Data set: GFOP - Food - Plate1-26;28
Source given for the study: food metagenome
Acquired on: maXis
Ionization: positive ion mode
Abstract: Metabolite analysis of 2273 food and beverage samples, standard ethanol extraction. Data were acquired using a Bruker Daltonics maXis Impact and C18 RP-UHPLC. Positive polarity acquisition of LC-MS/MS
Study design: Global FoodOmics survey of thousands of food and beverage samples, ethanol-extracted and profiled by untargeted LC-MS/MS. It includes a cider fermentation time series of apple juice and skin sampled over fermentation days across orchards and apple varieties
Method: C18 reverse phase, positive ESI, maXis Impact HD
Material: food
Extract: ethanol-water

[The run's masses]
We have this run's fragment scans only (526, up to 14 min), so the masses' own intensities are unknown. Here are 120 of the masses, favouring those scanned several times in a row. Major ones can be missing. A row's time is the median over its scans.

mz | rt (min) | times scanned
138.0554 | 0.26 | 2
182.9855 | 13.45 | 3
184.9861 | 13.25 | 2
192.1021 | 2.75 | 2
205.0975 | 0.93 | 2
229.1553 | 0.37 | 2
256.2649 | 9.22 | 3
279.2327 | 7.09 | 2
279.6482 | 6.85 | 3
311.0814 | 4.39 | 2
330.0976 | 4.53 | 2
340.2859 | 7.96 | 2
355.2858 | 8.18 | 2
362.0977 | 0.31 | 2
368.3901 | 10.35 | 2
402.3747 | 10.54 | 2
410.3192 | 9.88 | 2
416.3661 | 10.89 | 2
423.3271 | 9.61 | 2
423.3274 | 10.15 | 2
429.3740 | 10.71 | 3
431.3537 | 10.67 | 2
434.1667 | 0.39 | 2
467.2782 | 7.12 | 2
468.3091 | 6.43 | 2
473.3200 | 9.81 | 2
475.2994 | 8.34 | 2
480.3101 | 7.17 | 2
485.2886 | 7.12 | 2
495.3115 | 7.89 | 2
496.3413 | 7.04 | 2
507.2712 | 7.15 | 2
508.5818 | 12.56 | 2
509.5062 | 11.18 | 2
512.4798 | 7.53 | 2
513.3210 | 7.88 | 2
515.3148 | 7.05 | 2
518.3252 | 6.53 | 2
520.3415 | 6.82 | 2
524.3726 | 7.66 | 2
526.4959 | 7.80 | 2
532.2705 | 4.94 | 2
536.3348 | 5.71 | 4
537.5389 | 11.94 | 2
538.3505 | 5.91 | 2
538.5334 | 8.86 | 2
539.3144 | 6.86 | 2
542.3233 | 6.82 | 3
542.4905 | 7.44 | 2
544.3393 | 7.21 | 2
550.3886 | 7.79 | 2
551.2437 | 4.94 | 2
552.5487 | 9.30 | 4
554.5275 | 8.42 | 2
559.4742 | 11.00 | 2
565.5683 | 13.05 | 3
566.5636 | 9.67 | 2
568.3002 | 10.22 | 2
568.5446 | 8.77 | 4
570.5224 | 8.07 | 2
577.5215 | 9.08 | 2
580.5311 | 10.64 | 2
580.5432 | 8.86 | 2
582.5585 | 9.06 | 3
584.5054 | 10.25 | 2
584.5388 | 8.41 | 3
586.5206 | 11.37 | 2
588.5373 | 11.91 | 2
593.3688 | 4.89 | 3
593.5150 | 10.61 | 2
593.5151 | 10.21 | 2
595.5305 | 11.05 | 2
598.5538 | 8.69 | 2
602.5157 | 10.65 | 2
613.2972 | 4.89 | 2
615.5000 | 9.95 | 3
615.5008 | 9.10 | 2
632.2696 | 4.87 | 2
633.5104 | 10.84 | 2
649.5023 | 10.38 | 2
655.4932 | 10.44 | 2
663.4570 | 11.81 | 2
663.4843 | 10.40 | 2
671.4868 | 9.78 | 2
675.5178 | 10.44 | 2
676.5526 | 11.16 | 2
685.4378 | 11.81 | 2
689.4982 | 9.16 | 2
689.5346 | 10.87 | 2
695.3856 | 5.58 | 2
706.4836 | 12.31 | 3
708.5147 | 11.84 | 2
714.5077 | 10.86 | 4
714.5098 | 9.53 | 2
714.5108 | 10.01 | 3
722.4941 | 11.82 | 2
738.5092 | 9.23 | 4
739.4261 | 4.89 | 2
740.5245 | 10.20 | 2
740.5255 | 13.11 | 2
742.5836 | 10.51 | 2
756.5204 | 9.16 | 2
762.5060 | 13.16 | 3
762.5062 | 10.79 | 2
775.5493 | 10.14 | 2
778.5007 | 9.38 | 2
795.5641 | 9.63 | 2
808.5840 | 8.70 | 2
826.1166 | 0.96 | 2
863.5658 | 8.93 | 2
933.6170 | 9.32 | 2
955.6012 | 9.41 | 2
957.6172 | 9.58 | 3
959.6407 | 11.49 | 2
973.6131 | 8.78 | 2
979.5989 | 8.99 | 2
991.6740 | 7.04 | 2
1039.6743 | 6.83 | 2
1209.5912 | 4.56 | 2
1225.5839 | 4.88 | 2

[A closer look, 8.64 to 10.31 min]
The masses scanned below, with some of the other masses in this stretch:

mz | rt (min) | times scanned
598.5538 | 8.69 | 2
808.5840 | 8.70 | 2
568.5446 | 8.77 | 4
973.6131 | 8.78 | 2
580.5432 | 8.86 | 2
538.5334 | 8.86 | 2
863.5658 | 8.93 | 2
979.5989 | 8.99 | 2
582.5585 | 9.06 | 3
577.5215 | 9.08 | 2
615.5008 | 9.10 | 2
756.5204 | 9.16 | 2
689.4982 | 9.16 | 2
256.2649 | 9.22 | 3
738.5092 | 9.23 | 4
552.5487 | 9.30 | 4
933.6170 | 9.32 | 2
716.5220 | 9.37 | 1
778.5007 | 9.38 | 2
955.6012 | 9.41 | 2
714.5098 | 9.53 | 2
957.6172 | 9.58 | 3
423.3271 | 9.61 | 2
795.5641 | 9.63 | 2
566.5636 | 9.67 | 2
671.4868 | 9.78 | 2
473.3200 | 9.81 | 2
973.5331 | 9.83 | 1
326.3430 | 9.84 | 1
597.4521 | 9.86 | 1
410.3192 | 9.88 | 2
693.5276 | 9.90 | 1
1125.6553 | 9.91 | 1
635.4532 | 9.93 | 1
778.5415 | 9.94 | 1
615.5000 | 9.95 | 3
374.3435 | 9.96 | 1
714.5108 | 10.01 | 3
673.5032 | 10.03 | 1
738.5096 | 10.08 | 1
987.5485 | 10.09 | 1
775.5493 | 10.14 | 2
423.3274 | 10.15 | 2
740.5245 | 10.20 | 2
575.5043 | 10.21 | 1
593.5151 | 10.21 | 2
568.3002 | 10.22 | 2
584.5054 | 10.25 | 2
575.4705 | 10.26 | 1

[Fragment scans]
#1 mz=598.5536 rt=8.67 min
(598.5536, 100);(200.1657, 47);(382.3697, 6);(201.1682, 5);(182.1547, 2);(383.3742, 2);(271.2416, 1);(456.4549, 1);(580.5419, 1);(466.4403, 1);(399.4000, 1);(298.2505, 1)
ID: Ion formula probably C35H72N3O4+.
Annotated peaks:
- m/z 598.5536 precursor
- m/z 382.3697 C24H48NO2+
- m/z 200.1657 C11H22NO2+

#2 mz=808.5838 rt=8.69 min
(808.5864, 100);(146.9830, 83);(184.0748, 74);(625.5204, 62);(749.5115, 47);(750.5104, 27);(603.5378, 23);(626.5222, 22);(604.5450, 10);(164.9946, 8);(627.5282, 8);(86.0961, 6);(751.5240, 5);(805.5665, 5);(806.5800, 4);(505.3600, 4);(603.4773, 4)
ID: Probably PC 36:2, C44H84NO8P, as [M+Na]+. Another ion of the same compound would help confirm this.
Annotated peaks:
- m/z 750.5104 C40H74NNaO8P+
- m/z 749.5115 C41H75NaO8P+
- m/z 146.9830 C2H5NaO4P+
- m/z 86.0961 C5H12N+

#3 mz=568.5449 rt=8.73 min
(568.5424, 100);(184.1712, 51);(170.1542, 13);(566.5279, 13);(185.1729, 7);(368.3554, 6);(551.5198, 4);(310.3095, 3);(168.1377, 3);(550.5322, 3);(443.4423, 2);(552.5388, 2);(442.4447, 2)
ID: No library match. Ranked ion formulas (unconfirmed): C39H70NO+, score 0.56; C34H70N3O3+, score 0.42. The first would be C39H69NO as [M+H]+. Under C39H70NO+: peaks explained: 551.5198 C39H67O+, 184.1712 C11H22NO+, 170.1542 C10H20NO+.

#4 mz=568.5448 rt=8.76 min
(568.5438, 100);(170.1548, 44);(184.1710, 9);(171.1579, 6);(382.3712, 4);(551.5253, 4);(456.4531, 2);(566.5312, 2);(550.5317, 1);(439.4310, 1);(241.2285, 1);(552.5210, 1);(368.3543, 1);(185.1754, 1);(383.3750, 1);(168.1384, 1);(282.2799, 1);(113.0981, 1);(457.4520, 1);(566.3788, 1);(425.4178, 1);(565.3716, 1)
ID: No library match. Ranked ion formulas (unconfirmed): C39H70NO+, score 0.56. The first would be C39H69NO as [M+H]+. Under C39H70NO+: fragments: 184.1710 C11H22NO+, 170.1548 C10H20NO+.

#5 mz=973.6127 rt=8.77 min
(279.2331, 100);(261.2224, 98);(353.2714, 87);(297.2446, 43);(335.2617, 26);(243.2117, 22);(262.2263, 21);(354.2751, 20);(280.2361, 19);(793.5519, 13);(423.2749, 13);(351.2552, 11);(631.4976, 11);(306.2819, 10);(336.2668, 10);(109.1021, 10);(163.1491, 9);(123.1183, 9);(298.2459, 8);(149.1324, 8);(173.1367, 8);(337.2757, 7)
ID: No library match. No formula scored well. Mass differences fit C6H12O6 to 793.5519. Small ions: 163.1491 C12H19+, 109.1021 C8H13+.

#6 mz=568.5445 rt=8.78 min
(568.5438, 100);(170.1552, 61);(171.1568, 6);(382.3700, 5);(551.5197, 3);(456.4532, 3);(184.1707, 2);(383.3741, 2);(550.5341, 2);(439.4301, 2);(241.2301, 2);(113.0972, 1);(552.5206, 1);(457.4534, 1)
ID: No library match. Ranked ion formulas (unconfirmed): C34H70N3O3+, score 0.51; C39H70NO+, score 0.47. The first would be C34H69N3O3 as [M+H]+. Under C34H70N3O3+: assigned ions: 551.5197 C34H67N2O3+, 456.4532 C27H58N3O2+, 382.3700 C24H48NO2+, 170.1552 C10H20NO+.

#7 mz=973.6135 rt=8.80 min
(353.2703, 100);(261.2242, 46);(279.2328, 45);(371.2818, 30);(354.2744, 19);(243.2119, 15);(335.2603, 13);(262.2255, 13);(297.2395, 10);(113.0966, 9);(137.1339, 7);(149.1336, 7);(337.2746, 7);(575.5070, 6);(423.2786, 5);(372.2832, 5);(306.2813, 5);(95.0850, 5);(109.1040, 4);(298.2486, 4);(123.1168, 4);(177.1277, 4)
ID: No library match. No formula scored well. Small ions: 149.1336 C11H17+, 137.1339 C10H17+, 113.0966 C7H13O+.

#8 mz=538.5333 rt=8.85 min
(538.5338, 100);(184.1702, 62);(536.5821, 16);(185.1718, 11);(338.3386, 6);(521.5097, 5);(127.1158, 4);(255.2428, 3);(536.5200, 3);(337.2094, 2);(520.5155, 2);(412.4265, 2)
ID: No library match. Ranked ion formulas (unconfirmed): C33H68N3O2+, score 0.38.

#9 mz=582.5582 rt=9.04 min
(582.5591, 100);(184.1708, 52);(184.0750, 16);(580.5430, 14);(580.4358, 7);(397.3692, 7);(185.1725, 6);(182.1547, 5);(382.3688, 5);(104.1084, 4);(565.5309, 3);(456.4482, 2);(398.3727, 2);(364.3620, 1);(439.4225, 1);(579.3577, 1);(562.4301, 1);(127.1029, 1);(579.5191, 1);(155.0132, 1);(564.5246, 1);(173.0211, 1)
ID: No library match. Ranked ion formulas (unconfirmed): C35H72N3O3+, score 0.72. The first would be C35H71N3O3 as [M+H]+. Under C35H72N3O3+: assigned product ions: 565.5309 C35H69N2O3+, 397.3692 C25H49O3+, 382.3688 C24H48NO2+, 184.1708 C11H22NO+, 182.1547 C11H20NO+, 104.1084 C5H14NO+.

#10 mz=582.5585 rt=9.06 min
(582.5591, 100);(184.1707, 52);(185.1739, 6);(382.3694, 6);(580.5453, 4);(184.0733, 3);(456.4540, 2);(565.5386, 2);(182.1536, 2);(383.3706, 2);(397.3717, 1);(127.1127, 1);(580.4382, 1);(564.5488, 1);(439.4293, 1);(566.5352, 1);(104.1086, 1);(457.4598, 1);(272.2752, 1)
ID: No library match. Ranked ion formulas (unconfirmed): C35H72N3O3+, score 0.23.

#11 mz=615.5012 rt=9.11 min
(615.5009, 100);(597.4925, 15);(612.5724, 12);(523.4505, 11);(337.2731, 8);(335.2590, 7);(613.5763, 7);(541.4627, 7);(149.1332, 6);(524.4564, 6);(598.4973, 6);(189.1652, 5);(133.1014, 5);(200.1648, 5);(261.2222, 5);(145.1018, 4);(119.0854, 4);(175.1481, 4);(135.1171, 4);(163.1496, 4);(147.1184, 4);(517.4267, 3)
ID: Ion C39H67O5+, likely [M+H]+ of C39H66O5; structure open.
Annotated peaks:
- m/z 615.5009 precursor
- m/z 597.4925 C39H65O4+
- m/z 541.4627 C36H61O3+
- m/z 517.4267 C33H57O4+
- m/z 335.2590 C21H35O3+
- m/z 261.2222 C18H29O+
- m/z 189.1652 C14H21+
- m/z 163.1496 C12H19+
- m/z 149.1332 C11H17+
- m/z 147.1184 C11H15+
- m/z 145.1018 C11H13+
- m/z 135.1171 C10H15+
- m/z 133.1014 C10H13+
- m/z 119.0854 C9H11+

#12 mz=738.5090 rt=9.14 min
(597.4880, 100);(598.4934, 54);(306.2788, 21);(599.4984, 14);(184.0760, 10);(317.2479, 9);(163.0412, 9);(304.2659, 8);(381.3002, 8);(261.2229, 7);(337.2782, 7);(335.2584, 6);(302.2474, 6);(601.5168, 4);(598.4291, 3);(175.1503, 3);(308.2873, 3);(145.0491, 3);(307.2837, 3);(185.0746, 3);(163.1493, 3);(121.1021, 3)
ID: The ion is C41H73NO8P+.

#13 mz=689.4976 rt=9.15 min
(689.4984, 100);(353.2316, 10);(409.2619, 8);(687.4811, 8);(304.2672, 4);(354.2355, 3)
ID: Ion formula probably C39H70NaO8+.
Annotated peaks:
- m/z 689.4984 precursor
- m/z 409.2619 C23H37O6+
- m/z 353.2316 C18H34NaO5+

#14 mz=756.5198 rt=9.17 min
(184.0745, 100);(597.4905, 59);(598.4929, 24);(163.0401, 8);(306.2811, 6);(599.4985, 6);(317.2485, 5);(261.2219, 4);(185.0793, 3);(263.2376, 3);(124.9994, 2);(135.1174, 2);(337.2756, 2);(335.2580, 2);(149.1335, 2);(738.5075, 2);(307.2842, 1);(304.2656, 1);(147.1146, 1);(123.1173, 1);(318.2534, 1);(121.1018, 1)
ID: Ion formula probably C41H75NO9P+. Another ion of the same compound would help confirm this.
Annotated peaks:
- m/z 317.2485 C21H33O2+
- m/z 306.2811 C20H36NO+
- m/z 261.2219 C18H29O+
- m/z 184.0745 C5H15NO4P+
- m/z 163.0401 C9H7O3+

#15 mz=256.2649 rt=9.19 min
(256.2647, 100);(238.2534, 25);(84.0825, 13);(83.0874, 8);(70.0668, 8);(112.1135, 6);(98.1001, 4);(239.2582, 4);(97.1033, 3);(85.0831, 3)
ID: The ion is C16H34NO+. A better scan would help confirm this.

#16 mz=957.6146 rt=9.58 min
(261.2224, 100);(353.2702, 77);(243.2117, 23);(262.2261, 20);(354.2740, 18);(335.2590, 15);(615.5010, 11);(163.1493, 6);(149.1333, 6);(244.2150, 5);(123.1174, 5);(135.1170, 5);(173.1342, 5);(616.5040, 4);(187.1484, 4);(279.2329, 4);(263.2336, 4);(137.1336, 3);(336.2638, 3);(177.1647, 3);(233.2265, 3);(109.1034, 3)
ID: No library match. No formula scored well. Small ions: 163.1493 C12H19+, 149.1333 C11H17+.

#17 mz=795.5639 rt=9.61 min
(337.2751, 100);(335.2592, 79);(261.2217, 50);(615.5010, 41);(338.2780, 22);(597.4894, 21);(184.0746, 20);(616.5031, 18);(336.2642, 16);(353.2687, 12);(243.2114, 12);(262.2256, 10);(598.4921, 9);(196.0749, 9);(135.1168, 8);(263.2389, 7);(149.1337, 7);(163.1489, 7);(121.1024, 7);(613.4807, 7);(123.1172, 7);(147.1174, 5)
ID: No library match. No formula scored well. Mass differences fit C6H12O6 to 615.5010. Small ions: 163.1489 C12H19+, 149.1337 C11H17+, 147.1174 C11H15+, 123.1172 C9H15+, 121.1024 C9H13+.

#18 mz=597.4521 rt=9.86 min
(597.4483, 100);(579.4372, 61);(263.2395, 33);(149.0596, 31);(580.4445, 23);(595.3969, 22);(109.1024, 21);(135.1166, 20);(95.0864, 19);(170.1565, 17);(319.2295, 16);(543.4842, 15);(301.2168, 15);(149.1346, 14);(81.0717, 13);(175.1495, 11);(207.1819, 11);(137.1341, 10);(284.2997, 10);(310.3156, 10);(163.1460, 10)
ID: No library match. No formula scored well. Small ions: 109.1024 C8H13+, 95.0864 C7H11+.

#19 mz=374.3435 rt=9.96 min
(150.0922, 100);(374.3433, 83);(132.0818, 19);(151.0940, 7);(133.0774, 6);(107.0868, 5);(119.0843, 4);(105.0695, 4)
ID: Ion formula probably C25H44NO+.
Annotated peaks:
- m/z 374.3433 precursor
- m/z 150.0922 C9H12NO+
- m/z 132.0818 C9H10N+
- m/z 107.0868 C8H11+

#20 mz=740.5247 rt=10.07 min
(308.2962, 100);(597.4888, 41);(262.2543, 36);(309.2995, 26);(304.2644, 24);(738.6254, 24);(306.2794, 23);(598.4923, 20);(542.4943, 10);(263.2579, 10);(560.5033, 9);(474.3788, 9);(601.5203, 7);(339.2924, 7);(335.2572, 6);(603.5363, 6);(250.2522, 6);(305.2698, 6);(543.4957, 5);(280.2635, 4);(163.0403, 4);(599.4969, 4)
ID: [M+H]+ of C41H74NO8P; a weak lead is CCC=CCC=CCC=CCCCCCCCC(=O)OCC(O)COP(=O)(O)OCCNC(=O)CCCCCCCC=CCCCCCCCC or something close to it. Likely class: Glycerophospholipids.
Chance of each structure for C41H74NO8P [M+H]+:
- 40% CCC=CCC=CCC=CCCCCCCCC(=O)OCC(O)COP(=O)(O)OCCNC(=O)CCCCCCCC=CCCCCCCCC
- 60% something else
Annotated peaks:
- m/z 603.5363 C39H71O4+
- m/z 601.5203 C39H69O4+
- m/z 339.2924 C21H39O3+
- m/z 308.2962 C20H38NO+
- m/z 306.2794 C20H36NO+
- m/z 304.2644 C20H34NO+
- m/z 262.2543 C18H32N+
- m/z 163.0403 C9H7O3+

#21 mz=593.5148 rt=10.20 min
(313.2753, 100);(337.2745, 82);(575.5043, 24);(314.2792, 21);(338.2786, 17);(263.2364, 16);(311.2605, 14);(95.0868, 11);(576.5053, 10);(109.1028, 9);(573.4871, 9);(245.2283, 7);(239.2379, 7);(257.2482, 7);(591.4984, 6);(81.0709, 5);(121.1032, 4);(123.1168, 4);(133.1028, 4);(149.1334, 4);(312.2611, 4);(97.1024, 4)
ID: Ion formula probably C37H69O5+.
Annotated peaks:
- m/z 575.5043 C37H67O4+
- m/z 337.2745 C21H37O3+
- m/z 313.2753 C19H37O3+
- m/z 311.2605 C19H35O3+
- m/z 257.2482 C16H33O2+
- m/z 245.2283 C18H29+
- m/z 239.2379 C16H31O+
- m/z 149.1334 C11H17+
- m/z 133.1028 C10H13+
- m/z 123.1168 C9H15+
- m/z 109.1028 C8H13+
- m/z 95.0868 C7H11+
- m/z 81.0709 C6H9+

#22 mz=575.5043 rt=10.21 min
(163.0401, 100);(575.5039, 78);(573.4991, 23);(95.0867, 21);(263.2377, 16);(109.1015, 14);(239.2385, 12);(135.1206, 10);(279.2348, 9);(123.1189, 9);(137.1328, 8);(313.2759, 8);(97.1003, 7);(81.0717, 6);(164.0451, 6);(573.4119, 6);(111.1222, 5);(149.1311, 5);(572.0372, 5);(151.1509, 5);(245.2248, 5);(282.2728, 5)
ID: Ion formula probably C37H67O4+.
Annotated peaks:
- m/z 313.2759 C19H37O3+
- m/z 279.2348 C18H31O2+
- m/z 263.2377 C18H31O+
- m/z 239.2385 C16H31O+
- m/z 163.0401 C9H7O3+
- m/z 137.1328 C10H17+
- m/z 109.1015 C8H13+
- m/z 95.0867 C7H11+

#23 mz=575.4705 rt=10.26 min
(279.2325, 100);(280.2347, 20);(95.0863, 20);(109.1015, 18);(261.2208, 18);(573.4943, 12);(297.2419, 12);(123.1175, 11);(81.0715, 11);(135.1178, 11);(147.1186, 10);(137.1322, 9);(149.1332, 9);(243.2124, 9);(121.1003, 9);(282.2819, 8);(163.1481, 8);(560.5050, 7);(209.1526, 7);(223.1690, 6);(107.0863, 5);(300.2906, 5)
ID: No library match. No formula scored well. Small ions: 149.1332 C11H17+, 135.1178 C10H15+, 123.1175 C9H15+, 109.1015 C8H13+, 107.0863 C8H11+, 95.0863 C7H11+.

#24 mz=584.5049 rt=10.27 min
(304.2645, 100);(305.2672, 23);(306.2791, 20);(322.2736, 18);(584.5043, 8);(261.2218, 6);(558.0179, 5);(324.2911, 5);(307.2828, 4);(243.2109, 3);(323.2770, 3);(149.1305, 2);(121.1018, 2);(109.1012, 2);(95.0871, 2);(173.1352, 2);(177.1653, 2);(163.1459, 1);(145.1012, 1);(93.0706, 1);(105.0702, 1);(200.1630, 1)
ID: Ion C38H66NO3+, likely [M+H]+ of C38H65NO3; structure open. Likely class: Fatty Acyls.
Chance of each structure for C38H65NO3 [M+H]+:
- 11% CCC=CCC=CCC=CCCCCCCCC(=O)NCCOC(=O)CCCCCCCC=CCC=CCCCCC (in silico)
- 89% something else
Annotated peaks:
- m/z 584.5043 precursor
- m/z 324.2911 C20H38NO2+
- m/z 304.2645 C20H34NO+
- m/z 261.2218 C18H29O+

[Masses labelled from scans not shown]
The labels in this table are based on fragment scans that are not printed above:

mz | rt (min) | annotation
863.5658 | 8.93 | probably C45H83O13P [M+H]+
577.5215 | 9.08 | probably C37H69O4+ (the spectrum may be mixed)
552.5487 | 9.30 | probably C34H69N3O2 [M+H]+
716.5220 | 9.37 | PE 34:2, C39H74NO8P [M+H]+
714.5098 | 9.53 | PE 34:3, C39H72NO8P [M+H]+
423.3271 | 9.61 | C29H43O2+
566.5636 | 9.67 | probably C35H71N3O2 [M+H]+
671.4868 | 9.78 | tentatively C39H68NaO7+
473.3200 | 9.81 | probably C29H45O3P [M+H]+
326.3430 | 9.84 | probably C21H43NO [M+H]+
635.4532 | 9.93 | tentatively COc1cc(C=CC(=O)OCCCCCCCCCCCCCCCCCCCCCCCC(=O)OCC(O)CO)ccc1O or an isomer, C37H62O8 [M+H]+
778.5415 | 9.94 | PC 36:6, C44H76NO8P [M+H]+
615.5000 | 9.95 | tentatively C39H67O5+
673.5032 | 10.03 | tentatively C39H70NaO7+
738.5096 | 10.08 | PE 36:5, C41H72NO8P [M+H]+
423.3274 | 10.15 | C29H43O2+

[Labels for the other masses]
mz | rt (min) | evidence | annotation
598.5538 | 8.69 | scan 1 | tentatively C35H72N3O4+
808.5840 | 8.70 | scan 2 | likely PC 36:2, C44H84NO8P [M+Na]+
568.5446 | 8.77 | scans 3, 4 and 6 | unknown
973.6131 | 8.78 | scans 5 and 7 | unknown
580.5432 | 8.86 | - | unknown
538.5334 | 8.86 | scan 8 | unknown
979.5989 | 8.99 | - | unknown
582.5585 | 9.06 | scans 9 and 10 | unknown
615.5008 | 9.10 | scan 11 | probably C39H66O5 [M+H]+
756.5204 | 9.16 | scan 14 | tentatively C41H75NO9P+
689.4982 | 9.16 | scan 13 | tentatively C39H70NaO8+
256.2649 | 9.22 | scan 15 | probably C16H34NO+
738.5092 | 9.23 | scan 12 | probably C41H73NO8P+
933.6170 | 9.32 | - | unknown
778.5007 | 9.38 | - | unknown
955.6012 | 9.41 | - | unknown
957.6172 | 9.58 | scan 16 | unknown
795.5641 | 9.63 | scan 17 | unknown
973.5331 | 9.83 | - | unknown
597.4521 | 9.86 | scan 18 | unknown
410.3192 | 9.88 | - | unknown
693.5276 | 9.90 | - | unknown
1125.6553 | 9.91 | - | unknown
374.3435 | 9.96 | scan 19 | tentatively C25H44NO+
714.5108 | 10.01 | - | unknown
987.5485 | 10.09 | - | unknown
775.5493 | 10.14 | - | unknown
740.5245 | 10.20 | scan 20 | tentatively CCC=CCC=CCC=CCCCCCCCC(=O)OCC(O)COP(=O)(O)OCCNC(=O)CCCCCCCC=CCCCCCCCC or an isomer, C41H74NO8P [M+H]+
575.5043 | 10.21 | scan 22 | tentatively C37H67O4+
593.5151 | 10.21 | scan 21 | tentatively C37H69O5+
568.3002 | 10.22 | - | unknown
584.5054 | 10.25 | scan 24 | probably C38H65NO3 [M+H]+
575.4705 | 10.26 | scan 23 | unknown